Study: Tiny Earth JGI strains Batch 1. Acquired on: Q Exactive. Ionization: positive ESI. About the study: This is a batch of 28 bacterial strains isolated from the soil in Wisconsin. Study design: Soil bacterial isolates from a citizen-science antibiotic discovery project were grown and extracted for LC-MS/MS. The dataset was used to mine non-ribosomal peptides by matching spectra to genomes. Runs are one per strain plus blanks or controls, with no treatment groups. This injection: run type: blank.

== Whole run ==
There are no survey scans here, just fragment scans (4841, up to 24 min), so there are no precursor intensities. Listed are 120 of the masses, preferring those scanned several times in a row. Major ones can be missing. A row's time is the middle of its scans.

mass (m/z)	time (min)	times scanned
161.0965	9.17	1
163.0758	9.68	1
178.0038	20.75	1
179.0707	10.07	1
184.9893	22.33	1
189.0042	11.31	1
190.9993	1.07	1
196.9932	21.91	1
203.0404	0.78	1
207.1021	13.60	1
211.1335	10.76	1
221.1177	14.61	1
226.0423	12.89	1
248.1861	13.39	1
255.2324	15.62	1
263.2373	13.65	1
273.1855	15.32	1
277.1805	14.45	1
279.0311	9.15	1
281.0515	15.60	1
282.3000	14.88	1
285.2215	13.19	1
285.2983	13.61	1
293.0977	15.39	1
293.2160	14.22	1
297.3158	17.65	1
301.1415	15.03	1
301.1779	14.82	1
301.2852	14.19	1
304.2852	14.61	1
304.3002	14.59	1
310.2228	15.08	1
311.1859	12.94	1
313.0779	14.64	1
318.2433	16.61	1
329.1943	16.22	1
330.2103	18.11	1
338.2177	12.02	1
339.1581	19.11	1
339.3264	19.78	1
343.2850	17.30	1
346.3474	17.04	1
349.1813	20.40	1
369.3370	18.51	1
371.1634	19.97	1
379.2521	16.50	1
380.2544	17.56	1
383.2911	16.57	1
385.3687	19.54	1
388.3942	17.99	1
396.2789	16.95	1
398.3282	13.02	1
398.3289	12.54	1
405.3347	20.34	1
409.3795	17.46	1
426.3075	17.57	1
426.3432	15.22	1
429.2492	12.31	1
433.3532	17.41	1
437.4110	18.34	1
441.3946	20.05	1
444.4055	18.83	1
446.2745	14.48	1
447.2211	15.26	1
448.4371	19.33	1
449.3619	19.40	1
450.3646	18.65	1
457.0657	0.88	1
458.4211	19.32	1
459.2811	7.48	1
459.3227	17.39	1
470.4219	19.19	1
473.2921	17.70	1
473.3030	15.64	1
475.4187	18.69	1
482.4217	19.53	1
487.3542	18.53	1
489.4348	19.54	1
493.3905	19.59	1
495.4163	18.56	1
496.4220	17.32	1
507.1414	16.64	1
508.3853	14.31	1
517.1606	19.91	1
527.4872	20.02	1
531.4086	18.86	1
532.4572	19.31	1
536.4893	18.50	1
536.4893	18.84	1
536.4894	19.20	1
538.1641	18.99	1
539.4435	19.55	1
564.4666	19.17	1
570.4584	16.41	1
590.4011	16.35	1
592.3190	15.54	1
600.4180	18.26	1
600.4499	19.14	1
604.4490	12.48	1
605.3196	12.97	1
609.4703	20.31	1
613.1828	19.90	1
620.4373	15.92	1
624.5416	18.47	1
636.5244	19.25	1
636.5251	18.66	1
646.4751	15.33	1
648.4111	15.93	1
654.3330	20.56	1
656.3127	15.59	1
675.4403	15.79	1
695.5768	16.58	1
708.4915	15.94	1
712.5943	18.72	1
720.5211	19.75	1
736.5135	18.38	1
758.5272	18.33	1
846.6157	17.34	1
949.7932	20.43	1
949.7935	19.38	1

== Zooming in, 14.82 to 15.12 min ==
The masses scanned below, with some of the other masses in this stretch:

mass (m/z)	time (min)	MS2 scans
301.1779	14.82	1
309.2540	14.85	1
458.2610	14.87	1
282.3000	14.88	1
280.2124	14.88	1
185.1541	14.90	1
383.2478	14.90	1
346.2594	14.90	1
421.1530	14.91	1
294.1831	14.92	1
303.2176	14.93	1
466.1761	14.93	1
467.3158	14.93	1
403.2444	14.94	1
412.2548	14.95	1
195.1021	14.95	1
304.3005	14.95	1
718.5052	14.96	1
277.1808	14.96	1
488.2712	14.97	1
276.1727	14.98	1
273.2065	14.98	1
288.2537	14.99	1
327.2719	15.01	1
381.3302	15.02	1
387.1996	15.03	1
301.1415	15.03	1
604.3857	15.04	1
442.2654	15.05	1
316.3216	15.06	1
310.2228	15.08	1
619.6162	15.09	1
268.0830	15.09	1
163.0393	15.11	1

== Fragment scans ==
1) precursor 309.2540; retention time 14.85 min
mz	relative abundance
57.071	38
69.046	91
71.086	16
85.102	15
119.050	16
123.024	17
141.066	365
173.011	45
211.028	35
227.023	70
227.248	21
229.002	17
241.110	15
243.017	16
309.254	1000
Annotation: Best ion formula, uncertain: C18H33N2O2+.
Possible structures (probability): dodecyl 2-imidazol-1-ylpropanoate, CCCCCCCCCCCCOC(=O)C(C)n1ccnc1 as [M+H]+ (7%); 3-(3-dodecylimidazol-3-ium-1-yl)propanoic acid, CCCCCCCCCCCC[n+]1ccn(CCC(=O)O)c1 as [M]+ (6%); none of these (87%)
Peaks: 57.071 C4H9+; 69.046 C3H5N2+; 71.086 C5H11+; 85.102 C6H13+; 119.050 C8H7O+; 141.066 C6H9N2O2+; 309.254 C18H33N2O2+ precursor

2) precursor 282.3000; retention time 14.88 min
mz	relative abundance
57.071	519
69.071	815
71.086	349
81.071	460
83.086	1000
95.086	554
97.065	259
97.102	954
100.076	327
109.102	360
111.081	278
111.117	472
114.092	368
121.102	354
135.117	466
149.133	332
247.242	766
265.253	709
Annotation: Low-mass fragments fit 81.071 C6H9+, 71.086 C5H11+, 69.071 C5H9+, 57.071 C4H9+.

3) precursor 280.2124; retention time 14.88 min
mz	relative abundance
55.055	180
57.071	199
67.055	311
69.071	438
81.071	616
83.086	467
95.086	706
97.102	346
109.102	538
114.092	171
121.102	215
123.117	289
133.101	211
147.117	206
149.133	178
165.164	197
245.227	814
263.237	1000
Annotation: Low-mass fragments fit 69.071 C5H9+, 67.055 C5H7+, 57.071 C4H9+, 55.055 C4H7+.

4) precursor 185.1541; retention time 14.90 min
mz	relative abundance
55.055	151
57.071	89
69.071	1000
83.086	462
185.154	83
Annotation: Likely formula C11H20O2 ([M+H]+, ion C11H21O2+).
Possible structures for C11H20O2 [M+H]+ (probability): 6E-Nonenyl acetate, CCC=CCCCCCOC(C)=O (5%); 3,7-dimethyloct-6-en-1-yl formate, CC(C)=CCCC(C)CCOC=O (5%); none of these (90%)
Peaks: 55.055 C4H7+; 57.071 C4H9+; 69.071 C5H9+; 83.086 C6H11+; 185.154 C11H21O2+ precursor

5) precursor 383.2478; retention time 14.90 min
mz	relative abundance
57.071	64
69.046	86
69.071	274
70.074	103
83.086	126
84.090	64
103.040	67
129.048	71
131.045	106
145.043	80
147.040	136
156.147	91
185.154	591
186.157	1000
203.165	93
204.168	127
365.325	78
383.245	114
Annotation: Low-mass fragments fit 103.040 C4H7O3+, 83.086 C6H11+, 69.071 C5H9+, 69.046 C3H5N2+, 57.071 C4H9+.

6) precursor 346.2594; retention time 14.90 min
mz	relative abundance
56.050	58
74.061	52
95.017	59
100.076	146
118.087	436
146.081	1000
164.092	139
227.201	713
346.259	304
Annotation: Likely formula C18H35NO5 ([M+H]+, ion C18H36NO5+).
Possible structures for C18H35NO5 [M+H]+ (probability): CCCCCCCCCCCC(=O)OCCN(CCO)CC(=O)O (in silico) (21%); none of these (79%)
Peaks: 56.050 C3H6N+; 74.061 C3H8NO+; 100.076 C5H10NO+; 118.087 C5H12NO2+; 146.081 C6H12NO3+; 164.092 C6H14NO4+; 227.201 C14H27O2+; 346.259 C18H36NO5+ precursor

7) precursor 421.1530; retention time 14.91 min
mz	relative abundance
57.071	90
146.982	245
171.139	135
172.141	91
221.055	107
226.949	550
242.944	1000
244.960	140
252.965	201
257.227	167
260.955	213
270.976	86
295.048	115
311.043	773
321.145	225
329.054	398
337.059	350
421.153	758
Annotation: Low-mass fragments fit 171.139 C10H19O2+, 57.071 C4H9+.

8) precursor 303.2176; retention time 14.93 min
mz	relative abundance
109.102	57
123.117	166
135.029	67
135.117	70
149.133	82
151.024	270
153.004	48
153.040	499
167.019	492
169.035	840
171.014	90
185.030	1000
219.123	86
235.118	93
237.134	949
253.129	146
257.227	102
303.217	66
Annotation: Low-mass fragments fit 123.117 C9H15+, 109.102 C8H13+.

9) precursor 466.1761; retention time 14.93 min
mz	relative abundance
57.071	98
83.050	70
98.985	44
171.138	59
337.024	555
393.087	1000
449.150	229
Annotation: Tentative formulas, best first: C19H34NO8P2+, score 0.32; C24H30NNaO5P+, score 0.09. Mass differences fit NH3 to 449.150. Low-mass fragments fit 83.050 C5H7O+, 57.071 C4H9+.

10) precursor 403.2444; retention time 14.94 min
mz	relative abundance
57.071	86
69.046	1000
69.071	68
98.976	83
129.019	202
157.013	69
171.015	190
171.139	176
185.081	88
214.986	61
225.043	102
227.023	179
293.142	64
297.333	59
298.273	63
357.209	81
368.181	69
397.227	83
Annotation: Tentative formulas, best first: C19H35N2O7+, score 0.13. Low-mass fragments fit 171.139 C10H19O2+, 69.071 C5H9+, 69.046 C3H5N2+, 57.071 C4H9+.

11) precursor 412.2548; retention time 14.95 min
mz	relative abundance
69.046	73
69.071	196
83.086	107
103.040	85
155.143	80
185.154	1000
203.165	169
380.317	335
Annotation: Low-mass fragments fit 103.040 C4H7O3+, 83.086 C6H11+, 69.071 C5H9+, 69.046 C3H5N2+.

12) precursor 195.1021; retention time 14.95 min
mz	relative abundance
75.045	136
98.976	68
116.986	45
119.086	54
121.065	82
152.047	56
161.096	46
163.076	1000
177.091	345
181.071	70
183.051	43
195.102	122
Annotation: Composition C11H15O3+; not identified further.
Peaks: 75.045 C3H7O2+; 119.086 C9H11+ loss of C2H4O3; 121.065 C8H9O+ loss of C3H6O2; 163.076 C10H11O2+ loss of CH4O; 177.091 C11H13O2+ loss of H2O; 195.102 C11H15O3+ precursor

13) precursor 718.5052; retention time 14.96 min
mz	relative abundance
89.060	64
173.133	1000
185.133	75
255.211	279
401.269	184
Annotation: [M+NH4]+ of C45H64O6; a weak lead is CC(C)c1ccc2c(c1)CCC1C(C)(C(=O)OCC(CO)(CO)COC(=O)C3(C)CCCC4(C)c5ccc(C(C)C)cc5CCC34)CCCC21C or something close to it. Class: Prenol lipids.
Possible structures for C45H64O6 [M+NH4]+ (probability): CC(C)c1ccc2c(c1)CCC1C(C)(C(=O)OCC(CO)(CO)COC(=O)C3(C)CCCC4(C)c5ccc(C(C)C)cc5CCC34)CCCC21C (47%); CC(C)c1ccc2c(c1)CCC1CC(C)(C(=O)OCC(CO)(CO)COC(=O)C3(C)CCC4(C)c5ccc(C(C)C)cc5CCC4C3)CCC21C (10%); CC(C)c1ccc2c(c1)CCC1C(C)C(C(=O)OCC(CO)(CO)COC(=O)C3(C)CCCC4(C)c5ccc(C(C)C)cc5CCC34)CCC21C (6%); none of these (37%)
Peaks: 173.133 C13H17+; 185.133 C14H17+; 255.211 C19H27+; 401.269 C25H37O4+

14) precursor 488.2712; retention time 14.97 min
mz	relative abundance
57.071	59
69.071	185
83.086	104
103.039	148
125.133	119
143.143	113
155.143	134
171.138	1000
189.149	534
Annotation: Tentative formulas, best first: C20H42NO12+, score 0.86. Top candidate: [M+NH4]+ of C20H38O12. Assuming C20H42NO12+: fragments: 189.149 C10H21O3+, 171.138 C10H19O2+, 155.143 C10H19O+, 143.143 C9H19O+, 125.133 C9H17+, 103.039 C4H7O3+, 83.086 C6H11+, 69.071 C5H9+, 57.071 C4H9+.

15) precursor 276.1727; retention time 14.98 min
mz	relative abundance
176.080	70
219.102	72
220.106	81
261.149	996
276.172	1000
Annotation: Tentative formulas, best first: C13H27NO3P+, score 0.17.

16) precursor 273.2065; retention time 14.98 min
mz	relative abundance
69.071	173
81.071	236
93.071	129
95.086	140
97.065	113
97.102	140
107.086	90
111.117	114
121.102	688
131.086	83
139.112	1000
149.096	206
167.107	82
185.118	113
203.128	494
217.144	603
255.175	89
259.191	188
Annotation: [M+H]+ of C15H28O4; a weak lead is 10-O-butyl 1-O-methyl decanedioate, CCCCOC(=O)CCCCCCCCC(=O)OC or something close to it.
Possible structures for C15H28O4 [M+H]+ (probability): 10-O-butyl 1-O-methyl decanedioate, CCCCOC(=O)CCCCCCCCC(=O)OC (29%); none of these (71%)
Peaks: 69.071 C5H9+; 81.071 C6H9+; 93.071 C7H9+; 95.086 C7H11+; 97.065 C6H9O+; 97.102 C7H13+; 107.086 C8H11+; 111.117 C8H15+; 121.102 C9H13+; 131.086 C10H11+; 139.112 C9H15O+; 149.096 C10H13O+; 185.118 C10H17O3+ loss of C5H12O; 203.128 C10H19O4+ loss of C5H10; 217.144 C11H21O4+ loss of C4H8; 259.191 C14H27O4+ loss of CH2

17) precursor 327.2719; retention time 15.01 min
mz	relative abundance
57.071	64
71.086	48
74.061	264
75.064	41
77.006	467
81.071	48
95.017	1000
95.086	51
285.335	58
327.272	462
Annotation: Low-mass fragments fit 95.086 C7H11+, 74.061 C3H8NO+, 57.071 C4H9+.

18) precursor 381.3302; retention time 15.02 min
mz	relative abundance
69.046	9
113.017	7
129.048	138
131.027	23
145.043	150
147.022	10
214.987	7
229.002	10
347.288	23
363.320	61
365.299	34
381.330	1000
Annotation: Mass differences fit H2O to 363.320. Low-mass fragments fit 69.046 C3H5N2+.

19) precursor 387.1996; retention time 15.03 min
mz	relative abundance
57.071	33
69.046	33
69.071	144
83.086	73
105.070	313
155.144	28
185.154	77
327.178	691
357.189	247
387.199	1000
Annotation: Tentative formulas, best first: C23H31O3S+, score 0.36; C17H32NaO8+, score 0.18. Mass differences fit CH2O to 357.189, C2H4O2 to 327.178. Low-mass fragments fit 105.070 C8H9+, 83.086 C6H11+, 69.071 C5H9+.

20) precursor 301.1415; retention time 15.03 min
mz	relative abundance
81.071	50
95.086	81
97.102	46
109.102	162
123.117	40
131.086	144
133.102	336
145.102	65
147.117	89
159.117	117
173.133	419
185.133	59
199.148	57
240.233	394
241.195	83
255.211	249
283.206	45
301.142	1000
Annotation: Best ion formula, uncertain: C16H22NaO4+.
Peaks: 81.071 C6H9+; 95.086 C7H11+; 97.102 C7H13+; 109.102 C8H13+; 123.117 C9H15+; 131.086 C10H11+; 133.102 C10H13+; 145.102 C11H13+; 147.117 C11H15+; 159.117 C12H15+; 173.133 C13H17+; 185.133 C14H17+; 199.148 C15H19+; 301.142 C16H22NaO4+ precursor

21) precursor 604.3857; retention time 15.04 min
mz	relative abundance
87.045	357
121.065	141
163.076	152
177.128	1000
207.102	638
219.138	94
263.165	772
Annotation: Likely Cc1cc(CCC(=O)OCCOCCOCCOC(=O)CCc2cc(C)c(O)c(C(C)(C)C)c2)cc(C(C)(C)C)c1O (C34H50O8, [M+NH4]+).
Possible structures for C34H50O8 [M+NH4]+ (probability): Cc1cc(CCC(=O)OCCOCCOCCOC(=O)CCc2cc(C)c(O)c(C(C)(C)C)c2)cc(C(C)(C)C)c1O (73%); none of these (27%)
Peaks: 87.045 C4H7O2+; 121.065 C8H9O+; 163.076 C10H11O2+; 177.128 C12H17O+ (*Cc1cc(C)c(O)c(C(C)(C)C)c1); 207.102 C12H15O3+; 219.138 C14H19O2+ (*C(=O)CCc1cc(C)c(O)c(C(C)(C)C)c1); 263.165 C16H23O3+ (*CCOC(=O)CCc1cc(C)c(O)c(C(C)(C)C)c1)

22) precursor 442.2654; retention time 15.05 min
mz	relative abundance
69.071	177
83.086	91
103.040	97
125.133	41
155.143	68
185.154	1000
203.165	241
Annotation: Tentative formulas, best first: C19H40NO10+, score 0.85. Top candidate: [M+NH4]+ of C19H36O10. Assuming C19H40NO10+: assigned product ions: 203.165 C11H23O3+, 185.154 C11H21O2+, 155.143 C10H19O+, 125.133 C9H17+, 103.040 C4H7O3+, 83.086 C6H11+, 69.071 C5H9+.

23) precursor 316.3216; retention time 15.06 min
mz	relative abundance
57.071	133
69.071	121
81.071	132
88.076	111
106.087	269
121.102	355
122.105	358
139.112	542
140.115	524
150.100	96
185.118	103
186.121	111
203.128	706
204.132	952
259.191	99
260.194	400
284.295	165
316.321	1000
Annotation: Best ion formula, uncertain: C19H42NO2+. Some main peaks are unassigned, so the spectrum may be mixed.

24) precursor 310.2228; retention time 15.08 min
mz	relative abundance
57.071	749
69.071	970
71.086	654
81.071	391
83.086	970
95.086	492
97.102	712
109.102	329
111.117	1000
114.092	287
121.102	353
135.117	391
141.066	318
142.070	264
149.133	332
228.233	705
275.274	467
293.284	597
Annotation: Tentative formulas, best first: C14H32NO6+, score 0.74. Assuming C14H32NO6+: peaks explained: 149.133 C11H17+, 135.117 C10H15+, 121.102 C9H13+, 111.117 C8H15+, 109.102 C8H13+, 97.102 C7H13+, 95.086 C7H11+, 83.086 C6H11+, 81.071 C6H9+, 71.086 C5H11+, 69.071 C5H9+, 57.071 C4H9+.

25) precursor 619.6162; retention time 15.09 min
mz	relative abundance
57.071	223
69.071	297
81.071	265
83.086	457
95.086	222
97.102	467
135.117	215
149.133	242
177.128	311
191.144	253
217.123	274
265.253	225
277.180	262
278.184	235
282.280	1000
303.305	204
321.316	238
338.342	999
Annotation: Best ion formula, uncertain: C40H79N2O2+.
Peaks: 57.071 C4H9+; 69.071 C5H9+; 81.071 C6H9+; 83.086 C6H11+; 95.086 C7H11+; 97.102 C7H13+; 135.117 C10H15+; 149.133 C11H17+; 177.128 C12H17O+; 191.144 C13H19O+; 265.253 C18H33O+; 282.280 C18H36NO+; 321.316 C22H41O+; 338.342 C22H44NO+

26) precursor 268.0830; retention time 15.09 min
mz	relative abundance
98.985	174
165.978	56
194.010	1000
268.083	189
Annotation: Likely formula C13H17NOS2 ([M+H]+, ion C13H18NOS2+).
Peaks: 165.978 C7H4NS2+; 194.010 C9H8NS2+ loss of C4H10O; 268.083 C13H18NOS2+ precursor

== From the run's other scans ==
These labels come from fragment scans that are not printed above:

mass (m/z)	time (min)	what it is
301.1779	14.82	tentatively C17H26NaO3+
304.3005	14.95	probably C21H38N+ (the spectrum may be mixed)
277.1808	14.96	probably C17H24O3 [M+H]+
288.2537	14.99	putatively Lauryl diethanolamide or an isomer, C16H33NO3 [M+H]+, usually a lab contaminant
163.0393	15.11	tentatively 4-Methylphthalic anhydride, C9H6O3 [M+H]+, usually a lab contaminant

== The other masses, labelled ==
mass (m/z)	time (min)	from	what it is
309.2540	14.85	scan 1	tentatively C18H33N2O2+
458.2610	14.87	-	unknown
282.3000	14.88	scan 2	unknown
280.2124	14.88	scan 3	unknown
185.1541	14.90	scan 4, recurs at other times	probably C11H20O2 [M+H]+ (perhaps background, or a peak's tail)
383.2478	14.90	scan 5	unknown
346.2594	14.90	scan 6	probably C18H35NO5 [M+H]+
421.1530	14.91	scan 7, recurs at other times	unknown (perhaps background, or a peak's tail)
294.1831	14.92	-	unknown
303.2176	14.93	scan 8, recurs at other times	unknown (perhaps background, or a peak's tail)
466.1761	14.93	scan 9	unknown
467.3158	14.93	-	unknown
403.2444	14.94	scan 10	unknown
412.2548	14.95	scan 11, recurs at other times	unknown (perhaps background, or a peak's tail)
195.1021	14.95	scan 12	C11H15O3+
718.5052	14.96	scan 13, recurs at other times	tentatively CC(C)c1ccc2c(c1)CCC1C(C)(C(=O)OCC(CO)(CO)COC(=O)C3(C)CCCC4(C)c5ccc(C(C)C)cc5CCC34)CCCC21C or an isomer, C45H64O6 [M+NH4]+ (perhaps background, or a peak's tail)
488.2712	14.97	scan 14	unknown
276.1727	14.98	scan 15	unknown
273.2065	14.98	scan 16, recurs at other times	tentatively 10-O-butyl 1-O-methyl decanedioate or an isomer, C15H28O4 [M+H]+ (perhaps background, or a peak's tail)
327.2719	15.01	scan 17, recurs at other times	unknown (perhaps background, or a peak's tail)
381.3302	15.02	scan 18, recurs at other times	unknown (perhaps background, or a peak's tail)
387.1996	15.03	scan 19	unknown
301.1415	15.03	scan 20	tentatively C16H22NaO4+
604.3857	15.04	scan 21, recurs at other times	likely Cc1cc(CCC(=O)OCCOCCOCCOC(=O)CCc2cc(C)c(O)c(C(C)(C)C)c2)cc(C(C)(C)C)c1O, C34H50O8 [M+NH4]+, usually a lab contaminant (perhaps background, or a peak's tail)
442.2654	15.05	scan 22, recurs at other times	unknown (perhaps background, or a peak's tail)
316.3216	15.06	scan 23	tentatively C19H42NO2+ (the spectrum may be mixed)
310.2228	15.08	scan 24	unknown
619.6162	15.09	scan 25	tentatively C40H79N2O2+
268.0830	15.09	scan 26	probably C13H17NOS2 [M+H]+